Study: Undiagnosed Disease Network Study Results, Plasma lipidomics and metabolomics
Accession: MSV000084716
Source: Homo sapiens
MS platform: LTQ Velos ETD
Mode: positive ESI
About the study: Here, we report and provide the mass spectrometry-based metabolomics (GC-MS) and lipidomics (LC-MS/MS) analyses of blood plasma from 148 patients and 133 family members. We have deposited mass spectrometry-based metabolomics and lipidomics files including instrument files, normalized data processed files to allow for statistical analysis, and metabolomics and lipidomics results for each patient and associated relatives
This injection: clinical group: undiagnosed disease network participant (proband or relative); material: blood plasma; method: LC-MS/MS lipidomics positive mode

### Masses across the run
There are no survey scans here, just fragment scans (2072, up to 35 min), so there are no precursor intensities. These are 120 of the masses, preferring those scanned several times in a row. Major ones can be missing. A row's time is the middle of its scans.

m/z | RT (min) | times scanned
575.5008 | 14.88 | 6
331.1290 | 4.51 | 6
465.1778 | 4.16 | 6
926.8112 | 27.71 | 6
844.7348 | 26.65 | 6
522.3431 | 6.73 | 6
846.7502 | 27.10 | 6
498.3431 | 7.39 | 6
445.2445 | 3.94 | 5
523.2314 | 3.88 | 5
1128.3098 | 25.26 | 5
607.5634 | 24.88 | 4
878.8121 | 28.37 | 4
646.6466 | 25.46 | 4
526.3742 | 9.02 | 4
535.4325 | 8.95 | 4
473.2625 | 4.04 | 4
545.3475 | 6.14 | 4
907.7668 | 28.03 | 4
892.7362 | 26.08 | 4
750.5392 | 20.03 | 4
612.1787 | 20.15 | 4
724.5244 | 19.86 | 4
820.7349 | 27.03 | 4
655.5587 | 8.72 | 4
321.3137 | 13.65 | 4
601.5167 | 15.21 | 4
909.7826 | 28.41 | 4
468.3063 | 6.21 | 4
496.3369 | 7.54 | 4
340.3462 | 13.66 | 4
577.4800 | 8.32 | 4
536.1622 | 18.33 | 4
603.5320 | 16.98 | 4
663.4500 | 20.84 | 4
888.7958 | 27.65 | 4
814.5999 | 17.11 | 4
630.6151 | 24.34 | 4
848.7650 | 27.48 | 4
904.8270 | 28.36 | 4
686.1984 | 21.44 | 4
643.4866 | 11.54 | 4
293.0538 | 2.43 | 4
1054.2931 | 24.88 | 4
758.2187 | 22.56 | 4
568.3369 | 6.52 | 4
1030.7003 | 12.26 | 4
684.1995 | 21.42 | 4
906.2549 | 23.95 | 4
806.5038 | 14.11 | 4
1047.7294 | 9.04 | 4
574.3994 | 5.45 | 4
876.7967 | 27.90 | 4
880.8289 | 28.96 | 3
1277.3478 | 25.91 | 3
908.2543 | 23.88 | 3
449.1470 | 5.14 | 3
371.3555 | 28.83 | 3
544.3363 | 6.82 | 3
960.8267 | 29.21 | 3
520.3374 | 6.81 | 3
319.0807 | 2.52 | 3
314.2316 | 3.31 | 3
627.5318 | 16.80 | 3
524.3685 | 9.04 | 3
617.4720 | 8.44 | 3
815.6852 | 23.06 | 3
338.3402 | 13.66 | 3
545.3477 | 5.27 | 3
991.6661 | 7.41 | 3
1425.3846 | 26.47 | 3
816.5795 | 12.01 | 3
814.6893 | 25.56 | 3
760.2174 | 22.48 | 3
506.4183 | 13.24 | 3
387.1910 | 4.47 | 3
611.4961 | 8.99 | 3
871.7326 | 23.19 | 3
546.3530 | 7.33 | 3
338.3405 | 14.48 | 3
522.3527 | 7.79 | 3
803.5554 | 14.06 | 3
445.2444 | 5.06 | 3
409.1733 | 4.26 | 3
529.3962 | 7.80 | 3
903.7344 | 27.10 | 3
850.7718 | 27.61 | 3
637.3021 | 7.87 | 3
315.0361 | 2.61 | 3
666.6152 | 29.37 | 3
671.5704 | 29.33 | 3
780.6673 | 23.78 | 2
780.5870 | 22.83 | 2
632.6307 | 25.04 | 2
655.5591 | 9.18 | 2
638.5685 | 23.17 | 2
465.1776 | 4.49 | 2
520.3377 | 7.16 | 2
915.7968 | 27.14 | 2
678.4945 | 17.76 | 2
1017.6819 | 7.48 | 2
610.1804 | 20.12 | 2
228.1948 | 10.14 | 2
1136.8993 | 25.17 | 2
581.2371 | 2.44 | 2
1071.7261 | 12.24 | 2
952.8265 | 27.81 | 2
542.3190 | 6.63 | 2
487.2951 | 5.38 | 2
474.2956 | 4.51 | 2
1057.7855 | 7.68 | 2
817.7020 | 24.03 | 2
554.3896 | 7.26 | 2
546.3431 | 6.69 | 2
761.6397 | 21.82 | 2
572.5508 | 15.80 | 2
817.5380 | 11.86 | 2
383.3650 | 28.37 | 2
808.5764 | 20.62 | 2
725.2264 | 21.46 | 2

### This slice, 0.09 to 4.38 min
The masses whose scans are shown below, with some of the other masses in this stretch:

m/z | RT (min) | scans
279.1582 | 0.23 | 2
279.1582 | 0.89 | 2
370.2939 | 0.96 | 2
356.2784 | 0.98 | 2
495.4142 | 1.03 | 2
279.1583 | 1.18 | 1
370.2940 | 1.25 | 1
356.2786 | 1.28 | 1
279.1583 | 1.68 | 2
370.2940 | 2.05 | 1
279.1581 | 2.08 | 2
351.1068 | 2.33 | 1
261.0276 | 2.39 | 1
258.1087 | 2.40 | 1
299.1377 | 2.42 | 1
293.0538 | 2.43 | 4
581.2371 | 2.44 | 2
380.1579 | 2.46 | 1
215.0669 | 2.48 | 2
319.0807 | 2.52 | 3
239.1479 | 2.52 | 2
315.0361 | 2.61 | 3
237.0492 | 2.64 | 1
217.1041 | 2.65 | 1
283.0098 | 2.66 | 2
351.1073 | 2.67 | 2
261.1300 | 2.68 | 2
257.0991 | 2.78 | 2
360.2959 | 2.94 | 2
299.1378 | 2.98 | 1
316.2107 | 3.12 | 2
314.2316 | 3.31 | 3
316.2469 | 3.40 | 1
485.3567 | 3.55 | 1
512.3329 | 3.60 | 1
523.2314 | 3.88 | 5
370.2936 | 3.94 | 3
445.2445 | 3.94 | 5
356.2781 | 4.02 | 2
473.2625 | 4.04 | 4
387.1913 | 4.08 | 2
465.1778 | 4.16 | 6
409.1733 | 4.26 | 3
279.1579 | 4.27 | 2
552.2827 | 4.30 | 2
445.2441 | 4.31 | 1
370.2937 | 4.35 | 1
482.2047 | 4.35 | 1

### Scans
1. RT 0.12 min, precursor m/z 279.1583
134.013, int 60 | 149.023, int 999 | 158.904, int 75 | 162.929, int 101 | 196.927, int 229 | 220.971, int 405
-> Likely formula C16H22O4 ([M+H]+, ion C16H23O4+). Confidence 0.94. Class: Benzene and substituted derivatives.
Peak formulas, by exact mass: m/z 149.023 C8H5O3+ (loss of C8H18O)

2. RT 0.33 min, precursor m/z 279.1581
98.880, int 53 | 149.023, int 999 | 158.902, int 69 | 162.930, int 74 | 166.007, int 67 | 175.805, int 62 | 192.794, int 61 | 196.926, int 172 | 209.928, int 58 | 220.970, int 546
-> The ion is C16H23O4+. This scan alone may not settle the call. Confidence 0.98.
Structure candidates for C16H22O4 [M+H]+, most likely first: Diisobutyl phthalate, CC(C)COC(=O)c1ccccc1C(=O)OCC(C)C (23%); Octyl hydrogen phthalate, CCCCCCCCOC(=O)c1ccccc1C(=O)O (5%); Dibutyl phthalate, CCCCOC(=O)c1ccccc1C(=O)OCCCC (5%); other (67%)
Peak formulas, by exact mass: m/z 149.023 C8H5O3+ (loss of C8H18O)

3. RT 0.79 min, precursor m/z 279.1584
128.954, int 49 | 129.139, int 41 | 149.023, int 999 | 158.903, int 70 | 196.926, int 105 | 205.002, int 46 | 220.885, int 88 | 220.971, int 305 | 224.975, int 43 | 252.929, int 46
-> Likely formula C16H22O4 ([M+H]+, ion C16H23O4+). This scan alone may not settle the call. Confidence 0.86.
Peak formulas, by exact mass: m/z 149.023 C8H5O3+ (loss of C8H18O)

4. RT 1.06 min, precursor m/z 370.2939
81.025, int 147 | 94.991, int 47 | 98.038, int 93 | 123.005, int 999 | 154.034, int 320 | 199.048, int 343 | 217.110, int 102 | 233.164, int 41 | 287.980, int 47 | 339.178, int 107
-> Best ion formula, uncertain: C21H40NO4+. This scan alone may not settle the call. Some main peaks are unassigned, so the spectrum may be mixed.

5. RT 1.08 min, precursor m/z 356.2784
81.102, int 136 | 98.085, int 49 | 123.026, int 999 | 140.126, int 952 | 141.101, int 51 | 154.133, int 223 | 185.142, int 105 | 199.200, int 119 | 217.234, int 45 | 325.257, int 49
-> Best ion formula, uncertain: C20H38NO4+. This scan alone may not settle the call. Some main peaks are unassigned, so the spectrum may be mixed.

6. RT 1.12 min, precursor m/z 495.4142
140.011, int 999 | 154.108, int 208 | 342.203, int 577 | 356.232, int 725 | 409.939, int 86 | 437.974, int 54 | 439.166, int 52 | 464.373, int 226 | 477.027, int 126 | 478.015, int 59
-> Neutral losses: CH5N to 464.373. Low-mass fragments fit 154.108 C6H12N5+.

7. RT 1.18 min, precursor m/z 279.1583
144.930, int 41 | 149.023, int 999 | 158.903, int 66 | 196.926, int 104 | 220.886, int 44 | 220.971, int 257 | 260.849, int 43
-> Likely formula C16H22O4 ([M+H]+, ion C16H23O4+). This scan alone may not settle the call. Confidence 0.72.
Structure candidates for C16H22O4 [M+H]+, most likely first: Dibutyl phthalate, CCCCOC(=O)c1ccccc1C(=O)OCCCC (25%); Diisobutyl phthalate, CC(C)COC(=O)c1ccccc1C(=O)OCC(C)C (7%); Octyl hydrogen phthalate, CCCCCCCCOC(=O)c1ccccc1C(=O)O (5%); MEHP, CCCCC(CC)COC(=O)c1ccccc1C(=O)O (5%); other (58%)
Peak formulas, by exact mass: m/z 149.023 C8H5O3+ (loss of C8H18O)

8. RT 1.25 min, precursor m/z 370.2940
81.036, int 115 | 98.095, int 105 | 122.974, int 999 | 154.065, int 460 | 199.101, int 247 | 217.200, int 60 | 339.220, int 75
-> Best ion formula, uncertain: C21H40NO4+. This scan alone may not settle the call.

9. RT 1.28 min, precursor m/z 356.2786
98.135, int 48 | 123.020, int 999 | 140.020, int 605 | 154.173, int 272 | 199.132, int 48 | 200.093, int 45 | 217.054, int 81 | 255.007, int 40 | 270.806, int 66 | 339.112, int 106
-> Best ion formula, uncertain: C20H38NO4+. This scan alone may not settle the call. Some main peaks are unassigned, so the spectrum may be mixed.

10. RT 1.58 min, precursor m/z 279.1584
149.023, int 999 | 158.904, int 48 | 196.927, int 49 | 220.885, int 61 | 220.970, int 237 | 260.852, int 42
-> Likely formula C16H22O4 ([M+H]+, ion C16H23O4+). This scan alone may not settle the call. Confidence 0.77.
Structure candidates for C16H22O4 [M+H]+, most likely first: Diisobutyl phthalate, CC(C)COC(=O)c1ccccc1C(=O)OCC(C)C (23%); Octyl hydrogen phthalate, CCCCCCCCOC(=O)c1ccccc1C(=O)O (6%); Dibutyl phthalate, CCCCOC(=O)c1ccccc1C(=O)OCCCC (5%); other (66%)
Peak formulas, by exact mass: m/z 149.023 C8H5O3+ (loss of C8H18O)

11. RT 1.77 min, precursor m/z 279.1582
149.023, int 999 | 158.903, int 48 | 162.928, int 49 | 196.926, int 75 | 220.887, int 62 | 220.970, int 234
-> Likely formula C16H22O4 ([M+H]+, ion C16H23O4+). Confidence 0.94.
Peak formulas, by exact mass: m/z 149.023 C8H5O3+ (loss of C8H18O)

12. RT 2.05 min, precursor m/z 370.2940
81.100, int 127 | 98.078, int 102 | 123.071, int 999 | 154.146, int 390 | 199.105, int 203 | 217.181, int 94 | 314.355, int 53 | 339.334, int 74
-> Best ion formula, uncertain: C21H40NO4+. This scan alone may not settle the call. Some main peaks are unassigned, so the spectrum may be mixed.

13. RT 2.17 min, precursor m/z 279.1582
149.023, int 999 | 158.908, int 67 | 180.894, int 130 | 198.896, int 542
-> Likely formula C16H22O4 ([M+H]+, ion C16H23O4+). Confidence 0.70.
Structure candidates for C16H22O4 [M+H]+, most likely first: Octyl hydrogen phthalate, CCCCCCCCOC(=O)c1ccccc1C(=O)O (15%); Dibutyl phthalate, CCCCOC(=O)c1ccccc1C(=O)OCCCC (4%); Diisobutyl phthalate, CC(C)COC(=O)c1ccccc1C(=O)OCC(C)C (4%); other (77%)
Peak formulas, by exact mass: m/z 149.023 C8H5O3+ (loss of C8H18O)

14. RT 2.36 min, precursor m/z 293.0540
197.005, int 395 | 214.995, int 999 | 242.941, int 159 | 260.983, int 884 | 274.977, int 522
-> Reads as inorganic or metal-containing ion. This scan alone may not settle the call. Confidence 0.78.

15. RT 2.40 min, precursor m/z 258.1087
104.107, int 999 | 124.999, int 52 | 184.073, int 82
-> The ion is C8H21NO6P+. Confidence 0.99.
Peak formulas, by exact mass: m/z 104.107 C5H14NO+ (loss of C3H7O5P); m/z 124.999 C2H6O4P+ (loss of C6H15NO2); m/z 184.073 C5H15NO4P+ (loss of C3H6O2)

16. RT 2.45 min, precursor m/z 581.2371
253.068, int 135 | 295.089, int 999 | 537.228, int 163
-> Best ion formula, uncertain: C33H33N4O6+. This scan alone may not settle the call.

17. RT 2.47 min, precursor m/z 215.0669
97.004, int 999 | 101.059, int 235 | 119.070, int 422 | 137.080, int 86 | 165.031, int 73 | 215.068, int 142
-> Best ion formula, uncertain: C6H16O6P+. Confidence 0.68.
Peak formulas, by exact mass: m/z 97.004 CH6O3P+ (loss of C5H10O3); m/z 101.059 C5H9O2+; m/z 119.070 C5H11O3+ (loss of CH5O3P); m/z 165.031 C5H10O4P+; m/z 215.068 C6H16O6P+ precursor

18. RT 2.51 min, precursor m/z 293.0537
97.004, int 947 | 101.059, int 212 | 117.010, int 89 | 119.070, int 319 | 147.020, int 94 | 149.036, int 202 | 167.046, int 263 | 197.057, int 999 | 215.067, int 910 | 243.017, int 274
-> Reads as inorganic or metal-containing ion. This scan alone may not settle the call. Confidence 0.78.

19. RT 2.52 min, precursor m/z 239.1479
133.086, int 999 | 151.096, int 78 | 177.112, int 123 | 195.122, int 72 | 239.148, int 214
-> C10H22O6, seen as [M+H]+; assigned to pentaethylene glycol, OCCOCCOCCOCCOCCO. Confidence 0.93.
Structure candidates for C10H22O6 [M+H]+, most likely first: pentaethylene glycol, OCCOCCOCCOCCOCCO (93%); other (7%)
Peak formulas, by exact mass: m/z 133.086 C6H13O3+ (piece *CCOCCOCCO); m/z 151.096 C6H15O4+ (piece *OCCOCCOCCO); m/z 177.112 C8H17O4+ (piece *CCOCCOCCOCCO); m/z 195.122 C8H19O5+ (loss of C2H4O); m/z 239.148 C10H23O6+ precursor

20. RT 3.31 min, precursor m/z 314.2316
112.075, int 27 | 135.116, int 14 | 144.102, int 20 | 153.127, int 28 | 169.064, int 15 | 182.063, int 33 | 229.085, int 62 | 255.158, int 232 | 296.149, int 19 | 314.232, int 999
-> The ion is C17H32NO4+. Confidence 0.92. Class: Fatty Acyls.
Peak formulas, by exact mass: m/z 112.075 C6H10NO+; m/z 135.116 C10H15+ (loss of C7H17NO4); m/z 144.102 C7H14NO2+ (loss of C10H18O2); m/z 153.127 C10H17O+ (loss of C7H15NO3); m/z 255.158 C14H23O4+ (loss of C3H9N); m/z 314.232 C17H32NO4+ precursor

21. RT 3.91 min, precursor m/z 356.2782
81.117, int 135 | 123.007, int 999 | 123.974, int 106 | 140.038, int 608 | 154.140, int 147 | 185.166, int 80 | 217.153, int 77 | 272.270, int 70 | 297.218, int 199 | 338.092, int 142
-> Best ion formula, uncertain: C20H38NO4+.

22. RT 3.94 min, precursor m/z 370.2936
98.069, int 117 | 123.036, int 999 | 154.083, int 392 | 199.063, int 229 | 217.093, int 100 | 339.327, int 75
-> Best ion formula, uncertain: C21H40NO4+. This scan alone may not settle the call. Some main peaks are unassigned, so the spectrum may be mixed.

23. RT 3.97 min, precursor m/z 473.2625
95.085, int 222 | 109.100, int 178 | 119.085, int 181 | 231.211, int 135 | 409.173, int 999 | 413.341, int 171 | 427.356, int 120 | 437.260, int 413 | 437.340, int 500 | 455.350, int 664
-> Low-mass fragments fit 119.085 C9H11+, 109.100 C8H13+, 95.085 C7H11+.

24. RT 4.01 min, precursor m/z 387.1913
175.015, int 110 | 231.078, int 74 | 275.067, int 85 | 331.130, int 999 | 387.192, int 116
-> Ranked ion formulas (unconfirmed): C19H32O6P+ 0.54. If right, neutral C19H31O6P, [M+H]+. Assuming C19H32O6P+: peaks explained: 331.130 C15H24O6P+, 275.067 C11H16O6P+, 231.078 C10H16O4P+, 175.015 C6H8O4P+. Neutral losses: C4H8 to 331.130.

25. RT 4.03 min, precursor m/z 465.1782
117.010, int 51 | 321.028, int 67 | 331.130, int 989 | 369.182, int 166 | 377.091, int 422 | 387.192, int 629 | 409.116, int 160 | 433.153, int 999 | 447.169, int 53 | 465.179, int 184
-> Ranked ion formulas (unconfirmed): C20H35O8P2+ 0.53. If right, neutral C20H34O8P2, [M+H]+. Assuming C20H35O8P2+: assigned product ions: 447.169 C20H33O7P2+, 433.153 C19H31O7P2+, 409.116 C16H27O8P2+, 377.091 C15H23O7P2+, 369.182 C19H30O5P+, 321.028 C11H15O7P2+. Neutral losses: CH4O to 433.153, C4H8 to 409.116.

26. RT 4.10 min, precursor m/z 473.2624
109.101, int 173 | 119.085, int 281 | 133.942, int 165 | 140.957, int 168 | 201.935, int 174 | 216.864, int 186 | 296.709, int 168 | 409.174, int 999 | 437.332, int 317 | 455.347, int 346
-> Low-mass fragments fit 119.085 C9H11+, 109.101 C8H13+.

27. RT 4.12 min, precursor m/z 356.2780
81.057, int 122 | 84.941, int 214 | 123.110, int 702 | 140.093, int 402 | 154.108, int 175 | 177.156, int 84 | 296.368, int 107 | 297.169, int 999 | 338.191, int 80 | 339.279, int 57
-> The ion is C20H38NO4+. This scan alone may not settle the call. Some main peaks are unassigned, so the spectrum may be mixed.

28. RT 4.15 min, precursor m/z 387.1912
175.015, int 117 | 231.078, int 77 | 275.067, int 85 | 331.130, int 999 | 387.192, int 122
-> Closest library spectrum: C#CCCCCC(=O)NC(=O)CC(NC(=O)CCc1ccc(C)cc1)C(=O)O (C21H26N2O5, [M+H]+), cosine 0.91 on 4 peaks; too weak to name it. Ranked ion formulas (unconfirmed): C19H32O6P+ 0.55; C24H28NaO3+ 0.08. If right, neutral C19H31O6P, [M+H]+. Assuming C19H32O6P+: assigned ions: 331.130 C15H24O6P+, 275.067 C11H16O6P+, 231.078 C10H16O4P+, 175.015 C6H8O4P+. Neutral losses: C4H8 to 331.130.

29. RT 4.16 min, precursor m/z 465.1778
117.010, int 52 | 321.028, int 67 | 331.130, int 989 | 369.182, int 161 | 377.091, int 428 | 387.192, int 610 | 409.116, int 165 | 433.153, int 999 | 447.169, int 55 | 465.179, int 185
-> Ranked ion formulas (unconfirmed): C20H35O8P2+ 0.62. If right, neutral C20H34O8P2, [M+H]+. Assuming C20H35O8P2+: fragment formulas: 447.169 C20H33O7P2+, 433.153 C19H31O7P2+, 409.116 C16H27O8P2+, 377.091 C15H23O7P2+, 369.182 C19H30O5P+, 321.028 C11H15O7P2+. Neutral losses: CH4O to 433.153, C4H8 to 409.116.

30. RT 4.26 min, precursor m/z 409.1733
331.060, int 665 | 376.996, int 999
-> Best ion formula, uncertain: C23H25N2O5+. Some main peaks are unassigned, so the spectrum may be mixed.

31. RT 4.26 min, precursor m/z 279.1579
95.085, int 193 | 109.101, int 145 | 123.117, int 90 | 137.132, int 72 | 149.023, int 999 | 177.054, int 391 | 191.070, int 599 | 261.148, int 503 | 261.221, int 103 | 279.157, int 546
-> Best ion formula, uncertain: C16H23O4+. Confidence 0.80.
Peak formulas, by exact mass: m/z 95.085 C7H11+ (loss of C9H12O4); m/z 109.101 C8H13+ (loss of C8H10O4); m/z 123.117 C9H15+ (loss of C7H8O4); m/z 137.132 C10H17+ (loss of C6H6O4); m/z 149.023 C8H5O3+ (loss of C8H18O); m/z 177.054 C10H9O3+ (loss of C6H14O); m/z 191.070 C11H11O3+ (loss of C5H12O); m/z 261.148 C16H21O3+ (loss of H2O); m/z 279.157 C16H23O4+ precursor

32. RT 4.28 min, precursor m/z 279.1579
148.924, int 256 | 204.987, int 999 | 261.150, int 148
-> Best ion formula, uncertain: C16H23O4+. This scan alone may not settle the call. Some main peaks are unassigned, so the spectrum may be mixed.

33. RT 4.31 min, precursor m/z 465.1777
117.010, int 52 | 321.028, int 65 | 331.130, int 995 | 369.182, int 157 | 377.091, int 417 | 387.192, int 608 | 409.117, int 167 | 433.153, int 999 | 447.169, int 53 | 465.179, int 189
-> Ranked ion formulas (unconfirmed): C20H35O8P2+ 0.60. If right, neutral C20H34O8P2, [M+H]+. Assuming C20H35O8P2+: assigned ions: 447.169 C20H33O7P2+, 433.153 C19H31O7P2+, 409.117 C16H27O8P2+, 377.091 C15H23O7P2+, 369.182 C19H30O5P+, 321.028 C11H15O7P2+. Neutral losses: CH4O to 433.153, C4H8 to 409.117.

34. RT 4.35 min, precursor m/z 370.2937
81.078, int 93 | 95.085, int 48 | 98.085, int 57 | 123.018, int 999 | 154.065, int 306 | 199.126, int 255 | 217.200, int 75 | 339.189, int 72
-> Low-mass fragments fit 154.065 C11H8N+, 123.018 C5H3N2O2+.

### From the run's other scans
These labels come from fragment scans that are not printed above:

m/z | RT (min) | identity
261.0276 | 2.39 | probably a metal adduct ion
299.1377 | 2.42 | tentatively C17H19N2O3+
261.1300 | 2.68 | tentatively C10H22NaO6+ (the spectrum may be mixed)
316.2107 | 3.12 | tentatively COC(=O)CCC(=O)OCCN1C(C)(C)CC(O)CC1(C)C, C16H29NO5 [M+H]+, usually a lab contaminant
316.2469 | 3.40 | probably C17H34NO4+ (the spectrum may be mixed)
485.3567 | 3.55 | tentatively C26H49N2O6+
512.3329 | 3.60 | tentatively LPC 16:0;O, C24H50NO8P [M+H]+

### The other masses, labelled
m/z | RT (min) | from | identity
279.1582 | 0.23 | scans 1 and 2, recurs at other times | probably C16H22O4 [M+H]+ (perhaps background, or a peak's tail)
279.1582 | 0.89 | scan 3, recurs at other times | probably C16H22O4 [M+H]+ (perhaps background, or a peak's tail)
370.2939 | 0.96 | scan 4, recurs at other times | tentatively C21H40NO4+ (the spectrum may be mixed) (perhaps background, or a peak's tail)
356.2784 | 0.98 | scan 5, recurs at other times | tentatively C20H38NO4+ (the spectrum may be mixed) (perhaps background, or a peak's tail)
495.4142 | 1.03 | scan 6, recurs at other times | unlabelled (perhaps background, or a peak's tail)
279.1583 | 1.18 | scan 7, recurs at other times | probably C16H22O4 [M+H]+ (perhaps background, or a peak's tail)
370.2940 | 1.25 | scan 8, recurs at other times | tentatively C21H40NO4+ (perhaps background, or a peak's tail)
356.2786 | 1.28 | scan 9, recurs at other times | tentatively C20H38NO4+ (the spectrum may be mixed) (perhaps background, or a peak's tail)
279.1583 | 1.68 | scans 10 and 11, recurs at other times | probably C16H22O4 [M+H]+ (perhaps background, or a peak's tail)
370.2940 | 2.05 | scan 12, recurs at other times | tentatively C21H40NO4+ (the spectrum may be mixed) (perhaps background, or a peak's tail)
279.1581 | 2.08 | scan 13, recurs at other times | probably C16H22O4 [M+H]+ (perhaps background, or a peak's tail)
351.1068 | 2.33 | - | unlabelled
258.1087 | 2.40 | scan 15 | C8H21NO6P+
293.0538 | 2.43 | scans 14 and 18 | probably an inorganic or metal-containing ion
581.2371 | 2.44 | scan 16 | tentatively C33H33N4O6+
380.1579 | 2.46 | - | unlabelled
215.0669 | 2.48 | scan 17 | tentatively C6H16O6P+
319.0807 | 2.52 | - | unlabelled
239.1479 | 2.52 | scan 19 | pentaethylene glycol, C10H22O6 [M+H]+, usually a lab contaminant
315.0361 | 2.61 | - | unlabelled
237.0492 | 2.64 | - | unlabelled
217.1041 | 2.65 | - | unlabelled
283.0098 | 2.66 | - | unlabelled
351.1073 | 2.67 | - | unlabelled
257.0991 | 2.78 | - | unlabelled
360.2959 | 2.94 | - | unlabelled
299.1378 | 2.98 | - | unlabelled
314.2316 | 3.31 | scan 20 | C17H32NO4+
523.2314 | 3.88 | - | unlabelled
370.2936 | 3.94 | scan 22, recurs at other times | tentatively C21H40NO4+ (the spectrum may be mixed) (perhaps background, or a peak's tail)
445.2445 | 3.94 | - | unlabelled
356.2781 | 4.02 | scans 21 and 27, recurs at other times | tentatively C20H38NO4+ (perhaps background, or a peak's tail)
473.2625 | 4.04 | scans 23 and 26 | unlabelled
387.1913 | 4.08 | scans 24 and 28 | unlabelled
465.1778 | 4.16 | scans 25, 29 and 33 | unlabelled
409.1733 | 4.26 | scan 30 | tentatively C23H25N2O5+ (the spectrum may be mixed)
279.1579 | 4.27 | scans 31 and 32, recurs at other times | tentatively C16H23O4+ (perhaps background, or a peak's tail)
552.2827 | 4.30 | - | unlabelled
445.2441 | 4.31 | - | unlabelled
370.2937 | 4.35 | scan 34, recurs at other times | unlabelled (perhaps background, or a peak's tail)
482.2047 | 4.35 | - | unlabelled